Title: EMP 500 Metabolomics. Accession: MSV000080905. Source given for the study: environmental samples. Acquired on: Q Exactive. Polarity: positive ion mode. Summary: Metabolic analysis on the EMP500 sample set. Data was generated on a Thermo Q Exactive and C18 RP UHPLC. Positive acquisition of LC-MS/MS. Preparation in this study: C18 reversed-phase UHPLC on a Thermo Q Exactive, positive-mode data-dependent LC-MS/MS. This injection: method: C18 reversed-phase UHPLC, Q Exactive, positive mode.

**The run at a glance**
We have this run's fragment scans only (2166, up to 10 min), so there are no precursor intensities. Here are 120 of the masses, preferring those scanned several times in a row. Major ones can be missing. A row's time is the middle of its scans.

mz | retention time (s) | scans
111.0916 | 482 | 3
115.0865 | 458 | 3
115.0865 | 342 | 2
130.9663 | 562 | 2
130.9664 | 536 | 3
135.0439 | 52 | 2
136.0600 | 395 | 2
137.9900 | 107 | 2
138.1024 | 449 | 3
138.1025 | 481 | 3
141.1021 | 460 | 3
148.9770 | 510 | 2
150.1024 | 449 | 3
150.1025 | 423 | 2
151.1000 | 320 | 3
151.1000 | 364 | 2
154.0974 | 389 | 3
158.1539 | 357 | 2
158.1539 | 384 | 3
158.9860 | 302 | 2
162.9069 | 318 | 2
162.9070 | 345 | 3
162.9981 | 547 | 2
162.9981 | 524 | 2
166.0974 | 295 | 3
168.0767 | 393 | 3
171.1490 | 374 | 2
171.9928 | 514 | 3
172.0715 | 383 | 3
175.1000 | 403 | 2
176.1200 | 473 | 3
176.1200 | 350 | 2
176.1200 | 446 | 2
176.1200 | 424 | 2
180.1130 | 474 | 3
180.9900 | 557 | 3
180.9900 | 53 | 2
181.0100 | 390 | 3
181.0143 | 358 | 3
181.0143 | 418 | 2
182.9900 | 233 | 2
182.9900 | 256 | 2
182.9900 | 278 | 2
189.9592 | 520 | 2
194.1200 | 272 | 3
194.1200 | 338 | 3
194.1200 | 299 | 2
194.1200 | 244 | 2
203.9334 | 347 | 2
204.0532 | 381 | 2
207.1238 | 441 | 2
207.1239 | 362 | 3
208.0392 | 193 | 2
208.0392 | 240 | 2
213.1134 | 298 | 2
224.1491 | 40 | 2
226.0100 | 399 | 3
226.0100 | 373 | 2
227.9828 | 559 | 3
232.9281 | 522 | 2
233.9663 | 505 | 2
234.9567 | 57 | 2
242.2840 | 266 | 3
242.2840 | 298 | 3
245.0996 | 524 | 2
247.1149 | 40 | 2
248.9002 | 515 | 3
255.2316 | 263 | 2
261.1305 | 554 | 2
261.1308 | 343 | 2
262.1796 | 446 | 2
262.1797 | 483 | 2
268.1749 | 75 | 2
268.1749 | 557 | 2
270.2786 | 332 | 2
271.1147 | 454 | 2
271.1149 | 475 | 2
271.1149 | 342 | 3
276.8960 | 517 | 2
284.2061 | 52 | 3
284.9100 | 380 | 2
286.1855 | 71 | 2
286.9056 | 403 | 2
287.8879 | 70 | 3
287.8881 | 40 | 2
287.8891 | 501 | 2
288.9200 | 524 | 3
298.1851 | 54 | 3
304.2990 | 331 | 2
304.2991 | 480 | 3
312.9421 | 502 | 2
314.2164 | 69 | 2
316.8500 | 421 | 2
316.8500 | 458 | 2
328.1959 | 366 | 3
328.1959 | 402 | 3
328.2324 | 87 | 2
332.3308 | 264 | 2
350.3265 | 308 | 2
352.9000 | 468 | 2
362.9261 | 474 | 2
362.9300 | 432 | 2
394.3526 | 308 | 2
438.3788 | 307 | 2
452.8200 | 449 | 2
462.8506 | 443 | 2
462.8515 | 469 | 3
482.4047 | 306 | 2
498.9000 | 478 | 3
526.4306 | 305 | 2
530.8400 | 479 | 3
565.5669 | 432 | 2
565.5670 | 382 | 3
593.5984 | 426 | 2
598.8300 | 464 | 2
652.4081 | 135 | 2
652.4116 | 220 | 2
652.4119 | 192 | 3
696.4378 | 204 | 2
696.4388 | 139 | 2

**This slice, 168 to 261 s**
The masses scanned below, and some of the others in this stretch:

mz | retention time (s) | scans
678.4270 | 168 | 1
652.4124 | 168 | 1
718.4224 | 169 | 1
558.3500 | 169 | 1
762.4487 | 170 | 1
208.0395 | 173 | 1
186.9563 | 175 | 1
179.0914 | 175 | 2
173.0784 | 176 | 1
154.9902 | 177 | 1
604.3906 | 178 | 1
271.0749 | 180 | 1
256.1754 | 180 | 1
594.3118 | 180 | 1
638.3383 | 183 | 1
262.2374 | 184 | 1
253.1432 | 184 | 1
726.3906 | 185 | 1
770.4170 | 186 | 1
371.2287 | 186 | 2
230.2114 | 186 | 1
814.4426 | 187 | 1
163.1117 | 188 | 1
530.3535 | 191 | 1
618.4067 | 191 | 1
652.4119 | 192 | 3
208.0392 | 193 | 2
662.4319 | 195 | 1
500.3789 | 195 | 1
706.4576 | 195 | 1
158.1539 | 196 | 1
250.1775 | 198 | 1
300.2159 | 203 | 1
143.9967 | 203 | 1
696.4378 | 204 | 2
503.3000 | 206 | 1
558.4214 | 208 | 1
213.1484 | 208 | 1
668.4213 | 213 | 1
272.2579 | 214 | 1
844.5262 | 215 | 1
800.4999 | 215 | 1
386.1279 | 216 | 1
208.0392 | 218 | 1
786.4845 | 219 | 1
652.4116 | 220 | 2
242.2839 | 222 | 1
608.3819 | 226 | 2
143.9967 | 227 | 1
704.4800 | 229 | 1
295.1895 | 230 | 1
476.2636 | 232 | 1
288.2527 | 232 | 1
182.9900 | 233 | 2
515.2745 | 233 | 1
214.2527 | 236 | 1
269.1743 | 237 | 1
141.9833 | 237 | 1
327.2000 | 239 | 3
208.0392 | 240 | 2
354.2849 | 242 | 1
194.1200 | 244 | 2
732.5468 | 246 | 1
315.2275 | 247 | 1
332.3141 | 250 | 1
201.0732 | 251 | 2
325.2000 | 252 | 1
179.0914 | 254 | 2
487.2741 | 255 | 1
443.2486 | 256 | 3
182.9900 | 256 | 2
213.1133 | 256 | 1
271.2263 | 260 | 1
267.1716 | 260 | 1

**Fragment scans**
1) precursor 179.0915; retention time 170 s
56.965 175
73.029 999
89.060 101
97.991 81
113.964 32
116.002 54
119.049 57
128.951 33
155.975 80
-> Tentative composition C7H15O5+. Confidence 0.63.
Possible structures for C7H14O5 [M+H]+ (probability): 2-[2-(2-hydroxyethoxy)ethoxy]ethyl formate, O=COCCOCCOCCO: 40%; something else: 60%
Annotated peaks: m/z 89.060 C4H9O2+ loss of C3H6O3; m/z 73.029 C3H5O2+

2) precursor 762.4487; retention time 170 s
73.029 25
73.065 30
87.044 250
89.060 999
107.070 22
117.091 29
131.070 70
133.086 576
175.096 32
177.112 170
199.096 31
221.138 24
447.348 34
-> Tentative composition C32H69NNaO17+. Another ion of the same compound would help confirm this. Confidence 0.51.
Annotated peaks: m/z 177.112 C8H17O4+; m/z 131.070 C6H11O3+; m/z 89.060 C4H9O2+; m/z 87.044 C4H7O2+

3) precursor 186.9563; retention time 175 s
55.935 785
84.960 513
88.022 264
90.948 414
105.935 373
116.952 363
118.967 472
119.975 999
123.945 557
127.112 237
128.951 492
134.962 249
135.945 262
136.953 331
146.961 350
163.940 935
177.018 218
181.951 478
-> Reads as inorganic or metal-containing ion. Confidence 0.80.

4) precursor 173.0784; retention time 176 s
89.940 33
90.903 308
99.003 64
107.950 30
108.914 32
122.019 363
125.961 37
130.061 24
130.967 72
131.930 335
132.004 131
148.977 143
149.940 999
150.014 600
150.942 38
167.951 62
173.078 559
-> The ion is C6H14NaO4+. Another ion of the same compound would help confirm this. Some main peaks are unassigned, so the spectrum may be mixed.

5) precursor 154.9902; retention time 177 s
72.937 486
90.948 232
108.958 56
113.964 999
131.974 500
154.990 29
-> Reads as inorganic or metal-containing ion. Confidence 0.80.

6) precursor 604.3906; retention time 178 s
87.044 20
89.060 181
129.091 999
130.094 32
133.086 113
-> C27H58NO13+; most likely C27H54O13 as [M+NH4]+. No structure assigned. Confidence 0.98.
Possible structures for C27H54O13 [M+NH4]+ (probability): CCC(C)C(=O)OCCOCCOCCOCCOCCOCCOCCOCCOCCOCCOCCO: 23%; CC(C)CC(=O)OCCOCCOCCOCCOCCOCCOCCOCCOCCOCCOCCO (in silico): 6%; CCCCC(=O)OCCOCCOCCOCCOCCOCCOCCOCCOCCOCCOCCO (in silico): 5%; something else: 66%
Annotated peaks: m/z 129.091 C7H13O2+; m/z 89.060 C4H9O2+

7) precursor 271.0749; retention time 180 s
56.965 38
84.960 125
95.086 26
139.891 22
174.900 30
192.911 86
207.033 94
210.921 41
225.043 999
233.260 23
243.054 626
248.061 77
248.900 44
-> Reads as siloxane background ion. Confidence 0.95.

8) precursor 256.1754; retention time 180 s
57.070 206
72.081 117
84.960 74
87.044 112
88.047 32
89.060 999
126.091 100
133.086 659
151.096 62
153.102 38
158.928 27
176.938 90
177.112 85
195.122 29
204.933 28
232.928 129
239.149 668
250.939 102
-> Likely pentaethylene glycol, OCCOCCOCCOCCOCCO (C10H22O6, [M+NH4]+). Confidence 0.88. Class: Organooxygen compounds.
Possible structures for C10H22O6 [M+NH4]+ (probability): pentaethylene glycol, OCCOCCOCCOCCOCCO: 88%; something else: 12%
Annotated peaks: m/z 239.149 C10H23O6+ loss of NH3; m/z 177.112 C8H17O4+; m/z 151.096 C6H15O4+; m/z 89.060 C4H9O2+; m/z 87.044 C4H7O2+; m/z 57.070 C4H9+

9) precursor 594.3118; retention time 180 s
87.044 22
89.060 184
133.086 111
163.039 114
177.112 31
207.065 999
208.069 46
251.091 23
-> Tentative composition C27H48NO13+. Confidence 0.57.
Annotated peaks: m/z 207.065 C11H11O4+; m/z 163.039 C9H7O3+; m/z 89.060 C4H9O2+

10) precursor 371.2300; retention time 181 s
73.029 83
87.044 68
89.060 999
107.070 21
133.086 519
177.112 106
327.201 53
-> Likely Octaethylene glycol, OCCOCCOCCOCCOCCOCCOCCOCCO (C16H34O9, [M+H]+). Confidence 0.73. Class: Organooxygen compounds.
Possible structures for C16H34O9 [M+H]+ (probability): Octaethylene glycol, OCCOCCOCCOCCOCCOCCOCCOCCO: 73%; something else: 27%
Annotated peaks: m/z 327.201 C14H31O8+ loss of C2H4O; m/z 177.112 C8H17O4+; m/z 89.060 C4H9O2+; m/z 87.044 C4H7O2+; m/z 73.029 C3H5O2+

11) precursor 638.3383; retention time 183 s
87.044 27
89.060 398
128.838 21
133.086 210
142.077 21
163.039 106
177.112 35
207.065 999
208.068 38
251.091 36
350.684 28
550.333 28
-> C29H52NO14+; most likely C29H48O14 as [M+NH4]+. No structure assigned. Confidence 0.93. Class: Benzene and substituted derivatives.
Possible structures for C29H48O14 [M+NH4]+ (probability): COC(=O)c1ccccc1C(=O)OCCOCCOCCOCCOCCOCCOCCOCCOCCOCCO (in silico): 9%; O=C(Cc1ccc(O)cc1)C(=O)OCCOCCOCCOCCOCCOCCOCCOCCOCCOCCO (in silico): 4%; something else: 87%
Annotated peaks: m/z 207.065 C11H11O4+; m/z 163.039 C9H7O3+; m/z 89.060 C4H9O2+

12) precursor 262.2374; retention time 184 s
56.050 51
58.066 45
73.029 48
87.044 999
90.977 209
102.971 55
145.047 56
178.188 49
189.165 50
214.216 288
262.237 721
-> Tentative composition C14H32NO3+. Confidence 0.75.
Possible structures for C14H32NO3 [M]+ (probability): CCCCCCCCCC[N+](CO)(CO)CCO (in silico): 8%; CCCCCCCCCC[N+](O)(CCO)CCO (in silico): 5%; something else: 87%
Annotated peaks: m/z 262.237 C14H32NO3+ (precursor); m/z 214.216 C13H28NO+ loss of CH4O2; m/z 87.044 C4H7O2+; m/z 73.029 C3H5O2+; m/z 58.066 C3H8N+; m/z 56.050 C3H6N+

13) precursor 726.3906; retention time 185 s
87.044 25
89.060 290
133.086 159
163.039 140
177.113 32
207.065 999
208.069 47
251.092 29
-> Tentative composition C33H60NO16+. This scan alone may not settle the call. Confidence 0.67.
Annotated peaks: m/z 207.065 C11H11O4+; m/z 163.039 C9H7O3+; m/z 89.060 C4H9O2+

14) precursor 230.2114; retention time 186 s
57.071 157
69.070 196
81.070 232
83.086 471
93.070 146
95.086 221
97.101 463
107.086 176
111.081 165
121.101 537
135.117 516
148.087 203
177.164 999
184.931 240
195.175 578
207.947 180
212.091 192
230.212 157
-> C13H28NO2+; most likely C13H24O2 as [M+NH4]+. No structure assigned. Confidence 0.84.
Annotated peaks: m/z 230.212 C13H28NO2+ (precursor); m/z 195.175 C13H23O+ loss of H2O + NH3; m/z 177.164 C13H21+ loss of 2 H2O + NH3; m/z 135.117 C10H15+; m/z 121.101 C9H13+; m/z 111.081 C7H11O+; m/z 107.086 C8H11+; m/z 97.101 C7H13+; m/z 95.086 C7H11+; m/z 93.070 C7H9+; m/z 83.086 C6H11+; m/z 81.070 C6H9+; m/z 69.070 C5H9+; m/z 57.071 C4H9+

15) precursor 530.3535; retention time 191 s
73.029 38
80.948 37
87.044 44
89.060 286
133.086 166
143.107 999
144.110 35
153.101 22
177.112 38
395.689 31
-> Tentatively CCCCCC(=O)OCCOCCOCCOCCOCCOCCOCCOCCOCCO (C24H48O11, [M+NH4]+). Confidence 0.67.
Possible structures for C24H48O11 [M+NH4]+ (probability): CCCCCC(=O)OCCOCCOCCOCCOCCOCCOCCOCCOCCO: 67%; something else: 33%
Annotated peaks: m/z 143.107 C8H15O2+; m/z 89.060 C4H9O2+; m/z 87.044 C4H7O2+

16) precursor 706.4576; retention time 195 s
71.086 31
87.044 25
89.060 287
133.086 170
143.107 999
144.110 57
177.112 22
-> C32H68NO15+; most likely C32H64O15 as [M+NH4]+. No structure assigned. Confidence 0.99.
Possible structures for C32H64O15 [M+NH4]+ (probability): CCCCCC(=O)OCCOCCOCCOCCOCCOCCOCCOCCOCCOCCOCCOCCOCCO (in silico): 18%; something else: 82%
Annotated peaks: m/z 143.107 C8H15O2+; m/z 89.060 C4H9O2+

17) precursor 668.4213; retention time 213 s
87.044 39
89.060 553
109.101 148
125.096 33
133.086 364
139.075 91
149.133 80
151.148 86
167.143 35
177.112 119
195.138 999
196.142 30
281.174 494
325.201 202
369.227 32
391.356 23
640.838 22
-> C32H62NO13+; most likely C32H58O13 as [M+NH4]+. No structure assigned. Confidence 0.96.
Annotated peaks: m/z 325.201 C18H29O5+; m/z 281.174 C16H25O4+; m/z 195.138 C12H19O2+; m/z 177.112 C8H17O4+; m/z 151.148 C11H19+; m/z 149.133 C11H17+; m/z 139.075 C8H11O2+; m/z 109.101 C8H13+; m/z 89.060 C4H9O2+

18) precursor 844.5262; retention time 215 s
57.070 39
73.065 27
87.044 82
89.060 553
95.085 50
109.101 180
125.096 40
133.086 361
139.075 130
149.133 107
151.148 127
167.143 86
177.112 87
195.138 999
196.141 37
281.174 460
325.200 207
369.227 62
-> Small ions: 151.148 C11H19+, 149.133 C11H17+, 109.101 C8H13+, 89.060 C4H9O2+, 87.044 C4H7O2+. Often a marker: 89.060 (polyethylene glycol unit); isomers are possible.

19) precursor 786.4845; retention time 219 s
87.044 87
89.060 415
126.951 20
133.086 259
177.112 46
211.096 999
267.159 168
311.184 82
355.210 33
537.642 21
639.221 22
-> Small ions: 89.060 C4H9O2+, 87.044 C4H7O2+. Often a marker: 89.060 (polyethylene glycol unit); isomers are possible.

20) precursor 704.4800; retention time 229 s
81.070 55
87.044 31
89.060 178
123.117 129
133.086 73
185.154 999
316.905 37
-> C33H70NO14+; most likely C33H66O14 as [M+NH4]+. No structure assigned. Confidence 0.98.
Possible structures for C33H66O14 [M+NH4]+ (probability): CCCCCCCCC(=O)OCCOCCOCCOCCOCCOCCOCCOCCOCCOCCOCCOCCO: 48%; CC(C)CCCCCC(=O)OCCOCCOCCOCCOCCOCCOCCOCCOCCOCCOCCOCCO (in silico): 5%; something else: 47%
Annotated peaks: m/z 185.154 C11H21O2+; m/z 123.117 C9H15+; m/z 89.060 C4H9O2+; m/z 81.070 C6H9+

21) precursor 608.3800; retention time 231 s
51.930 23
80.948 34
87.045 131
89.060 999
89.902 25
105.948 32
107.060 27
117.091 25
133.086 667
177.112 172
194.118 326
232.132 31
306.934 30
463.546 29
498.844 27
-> Tentative composition C26H58NO14+. Confidence 0.85. Class: Organooxygen compounds.
Annotated peaks: m/z 194.118 C11H16NO2+; m/z 177.112 C8H17O4+; m/z 89.060 C4H9O2+; m/z 87.045 C4H7O2+

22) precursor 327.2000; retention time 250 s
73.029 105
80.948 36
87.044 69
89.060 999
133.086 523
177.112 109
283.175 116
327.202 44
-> Likely heptaethylene glycol, OCCOCCOCCOCCOCCOCCOCCO (C14H30O8, [M+H]+). Confidence 0.74. Class: Organooxygen compounds.
Possible structures for C14H30O8 [M+H]+ (probability): heptaethylene glycol, OCCOCCOCCOCCOCCOCCOCCO: 74%; something else: 26%
Annotated peaks: m/z 327.202 C14H31O8+ (precursor); m/z 283.175 C12H27O7+ loss of C2H4O; m/z 177.112 C8H17O4+; m/z 89.060 C4H9O2+; m/z 87.044 C4H7O2+; m/z 73.029 C3H5O2+

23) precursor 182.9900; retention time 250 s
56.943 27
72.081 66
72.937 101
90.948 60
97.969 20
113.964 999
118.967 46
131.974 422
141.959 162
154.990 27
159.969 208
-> Reads as inorganic or metal-containing ion. Confidence 0.80.

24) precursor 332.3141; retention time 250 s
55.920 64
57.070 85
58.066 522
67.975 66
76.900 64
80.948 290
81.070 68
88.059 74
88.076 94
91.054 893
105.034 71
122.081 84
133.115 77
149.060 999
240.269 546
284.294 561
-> Tentative composition C19H42NO3+. This scan alone may not settle the call. Confidence 0.76.
Possible structures for C19H42NO3 [M]+ (probability): CCCCCCCCCCCCCCC[N+](O)(CCO)CCO (in silico): 10%; something else: 90%
Annotated peaks: m/z 284.294 C18H38NO+ loss of CH4O2; m/z 240.269 C16H34N+ loss of C3H8O3; m/z 122.081 C4H12NO3+; m/z 91.054 C7H7+; m/z 88.076 C4H10NO+; m/z 81.070 C6H9+; m/z 58.066 C3H8N+; m/z 57.070 C4H9+

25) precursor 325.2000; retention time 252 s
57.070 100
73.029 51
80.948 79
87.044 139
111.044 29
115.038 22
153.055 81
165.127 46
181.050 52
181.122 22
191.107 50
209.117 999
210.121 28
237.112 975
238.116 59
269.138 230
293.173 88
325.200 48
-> C18H29O5+; most likely C18H28O5 as [M+H]+. No structure assigned. Confidence 0.82.
Annotated peaks: m/z 325.200 C18H29O5+ (precursor); m/z 293.173 C17H25O4+ loss of CH4O; m/z 269.138 C14H21O5+ loss of C4H8; m/z 237.112 C13H17O4+ loss of C5H12O; m/z 209.117 C12H17O3+; m/z 191.107 C12H15O2+; m/z 181.050 C9H9O4+; m/z 165.127 C11H17O+; m/z 153.055 C8H9O3+; m/z 87.044 C4H7O2+; m/z 73.029 C3H5O2+; m/z 57.070 C4H9+

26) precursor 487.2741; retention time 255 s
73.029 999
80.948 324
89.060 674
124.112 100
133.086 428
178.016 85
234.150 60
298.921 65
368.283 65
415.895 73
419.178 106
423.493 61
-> Tentative composition C21H43O12+. Another ion of the same compound would help confirm this. Confidence 0.76.
Annotated peaks: m/z 89.060 C4H9O2+; m/z 73.029 C3H5O2+

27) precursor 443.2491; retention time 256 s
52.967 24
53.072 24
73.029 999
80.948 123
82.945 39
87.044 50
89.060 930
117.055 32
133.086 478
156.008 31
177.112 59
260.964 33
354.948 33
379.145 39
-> C19H39O11+; most likely C19H38O11 as [M+H]+. No structure assigned. Confidence 0.76.
Possible structures for C19H38O11 [M+H]+ (probability): O=COCCOCCOCCOCCOCCOCCOCCOCCOCCO (in silico): 17%; O=C(O)CCOCCOCCOCCOCCOCCOCCOCCOCCO: 5%; something else: 78%
Annotated peaks: m/z 177.112 C8H17O4+; m/z 89.060 C4H9O2+; m/z 87.044 C4H7O2+; m/z 73.029 C3H5O2+

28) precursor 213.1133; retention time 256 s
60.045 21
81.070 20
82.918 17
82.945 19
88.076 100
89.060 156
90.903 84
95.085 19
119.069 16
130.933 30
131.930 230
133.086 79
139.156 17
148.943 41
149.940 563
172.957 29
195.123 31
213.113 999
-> Tentative composition C11H17O4+. This scan alone may not settle the call.

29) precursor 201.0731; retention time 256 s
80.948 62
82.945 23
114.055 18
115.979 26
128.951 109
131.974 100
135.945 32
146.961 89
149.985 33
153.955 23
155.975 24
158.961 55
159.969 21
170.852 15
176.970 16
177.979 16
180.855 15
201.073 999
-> Reads as inorganic or metal-containing ion. Confidence 0.80.

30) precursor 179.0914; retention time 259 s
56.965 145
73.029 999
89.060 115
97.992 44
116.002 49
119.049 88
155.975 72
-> Tentative composition C7H15O5+. Confidence 0.63.
Possible structures for C7H14O5 [M+H]+ (probability): 2-[2-(2-hydroxyethoxy)ethoxy]ethyl formate, O=COCCOCCOCCO: 40%; something else: 60%
Annotated peaks: m/z 89.060 C4H9O2+ loss of C3H6O3; m/z 73.029 C3H5O2+

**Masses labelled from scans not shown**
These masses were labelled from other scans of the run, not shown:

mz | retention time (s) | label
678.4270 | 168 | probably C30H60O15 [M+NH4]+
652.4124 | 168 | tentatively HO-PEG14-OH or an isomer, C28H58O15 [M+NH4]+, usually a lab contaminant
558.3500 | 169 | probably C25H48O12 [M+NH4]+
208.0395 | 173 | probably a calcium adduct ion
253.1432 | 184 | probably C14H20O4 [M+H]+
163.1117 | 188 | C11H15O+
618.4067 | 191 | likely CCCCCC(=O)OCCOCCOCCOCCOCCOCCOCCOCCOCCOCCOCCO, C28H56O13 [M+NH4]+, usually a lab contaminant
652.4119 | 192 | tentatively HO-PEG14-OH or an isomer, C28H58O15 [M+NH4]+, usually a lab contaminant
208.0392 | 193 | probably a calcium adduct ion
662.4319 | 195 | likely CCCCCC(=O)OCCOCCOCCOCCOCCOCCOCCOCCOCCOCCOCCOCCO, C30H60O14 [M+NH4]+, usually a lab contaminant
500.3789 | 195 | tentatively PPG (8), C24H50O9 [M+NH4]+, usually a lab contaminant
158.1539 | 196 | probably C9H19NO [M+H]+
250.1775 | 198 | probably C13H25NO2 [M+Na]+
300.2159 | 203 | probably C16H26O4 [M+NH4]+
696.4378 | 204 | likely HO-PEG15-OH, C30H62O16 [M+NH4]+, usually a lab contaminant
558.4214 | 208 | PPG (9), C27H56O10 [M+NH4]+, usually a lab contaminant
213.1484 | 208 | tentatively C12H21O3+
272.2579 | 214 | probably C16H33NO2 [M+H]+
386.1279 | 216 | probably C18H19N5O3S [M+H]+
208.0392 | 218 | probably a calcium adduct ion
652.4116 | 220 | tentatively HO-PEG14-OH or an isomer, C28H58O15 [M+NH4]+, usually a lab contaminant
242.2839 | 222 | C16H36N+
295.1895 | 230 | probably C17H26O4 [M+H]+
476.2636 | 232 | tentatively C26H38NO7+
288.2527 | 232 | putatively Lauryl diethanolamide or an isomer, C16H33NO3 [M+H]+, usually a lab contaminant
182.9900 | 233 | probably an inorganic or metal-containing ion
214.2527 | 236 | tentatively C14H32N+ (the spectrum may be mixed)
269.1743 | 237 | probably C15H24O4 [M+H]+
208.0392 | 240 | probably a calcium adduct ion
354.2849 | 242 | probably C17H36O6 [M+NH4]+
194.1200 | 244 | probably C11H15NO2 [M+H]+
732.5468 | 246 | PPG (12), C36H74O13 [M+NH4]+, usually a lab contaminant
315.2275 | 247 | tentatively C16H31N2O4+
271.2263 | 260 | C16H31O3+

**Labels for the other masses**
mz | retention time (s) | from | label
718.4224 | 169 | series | probably a PEG-type polymer or detergent, one of a series 44.026 Da apart in neutral mass
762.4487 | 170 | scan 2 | tentatively C32H69NNaO17+, in a PEG-type series, so probably a contaminant
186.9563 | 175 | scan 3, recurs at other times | probably an inorganic or metal-containing ion (perhaps background, or a peak's tail)
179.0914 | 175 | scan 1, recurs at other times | tentatively C7H15O5+ (perhaps background, or a peak's tail)
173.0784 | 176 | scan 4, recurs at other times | probably C6H14NaO4+ (the spectrum may be mixed) (perhaps background, or a peak's tail)
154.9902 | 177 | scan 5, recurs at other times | probably an inorganic or metal-containing ion (perhaps background, or a peak's tail)
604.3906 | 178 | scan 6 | probably C27H54O13 [M+NH4]+
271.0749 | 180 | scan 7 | probably a siloxane background ion
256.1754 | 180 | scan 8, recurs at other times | likely pentaethylene glycol, C10H22O6 [M+NH4]+, usually a lab contaminant (perhaps background, or a peak's tail)
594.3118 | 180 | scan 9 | tentatively C27H48NO13+, in a PEG-type series, so probably a contaminant
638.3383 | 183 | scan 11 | probably C29H48O14 [M+NH4]+, in a PEG-type series, so probably a contaminant
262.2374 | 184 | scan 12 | tentatively C14H32NO3+
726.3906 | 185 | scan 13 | tentatively C33H60NO16+, in a PEG-type series, so probably a contaminant
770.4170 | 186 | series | probably a PEG-type polymer or detergent, one of a series 44.026 Da apart in neutral mass
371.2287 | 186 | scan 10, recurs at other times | likely Octaethylene glycol, C16H34O9 [M+H]+, usually a lab contaminant (perhaps background, or a peak's tail)
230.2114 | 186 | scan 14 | probably C13H24O2 [M+NH4]+
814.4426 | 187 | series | probably a PEG-type polymer or detergent, one of a series 44.026 Da apart in neutral mass
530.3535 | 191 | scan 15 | tentatively CCCCCC(=O)OCCOCCOCCOCCOCCOCCOCCOCCOCCO, C24H48O11 [M+NH4]+, usually a lab contaminant
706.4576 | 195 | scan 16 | probably C32H64O15 [M+NH4]+
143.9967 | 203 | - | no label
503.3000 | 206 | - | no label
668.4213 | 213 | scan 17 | probably C32H58O13 [M+NH4]+, in a PEG-type series, so probably a contaminant
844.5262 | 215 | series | probably a PEG-type polymer or detergent, one of a series 44.026 Da apart in neutral mass
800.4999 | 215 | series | probably a PEG-type polymer or detergent, one of a series 44.026 Da apart in neutral mass
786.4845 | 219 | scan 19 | no label
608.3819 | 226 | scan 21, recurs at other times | tentatively C26H58NO14+ (perhaps background, or a peak's tail)
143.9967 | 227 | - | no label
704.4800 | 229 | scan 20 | probably C33H66O14 [M+NH4]+
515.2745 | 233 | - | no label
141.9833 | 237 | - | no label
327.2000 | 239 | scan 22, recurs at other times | likely heptaethylene glycol, C14H30O8 [M+H]+, usually a lab contaminant (perhaps background, or a peak's tail)
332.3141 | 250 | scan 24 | tentatively C19H42NO3+
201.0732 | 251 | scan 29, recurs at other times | probably an inorganic or metal-containing ion (perhaps background, or a peak's tail)
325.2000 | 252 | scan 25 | probably C18H28O5 [M+H]+
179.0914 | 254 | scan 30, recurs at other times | tentatively C7H15O5+ (perhaps background, or a peak's tail)
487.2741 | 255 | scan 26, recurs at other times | tentatively C21H43O12+ (perhaps background, or a peak's tail)
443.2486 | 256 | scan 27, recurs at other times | probably C19H38O11 [M+H]+ (perhaps background, or a peak's tail)
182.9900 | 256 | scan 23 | probably an inorganic or metal-containing ion
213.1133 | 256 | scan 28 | tentatively C11H17O4+
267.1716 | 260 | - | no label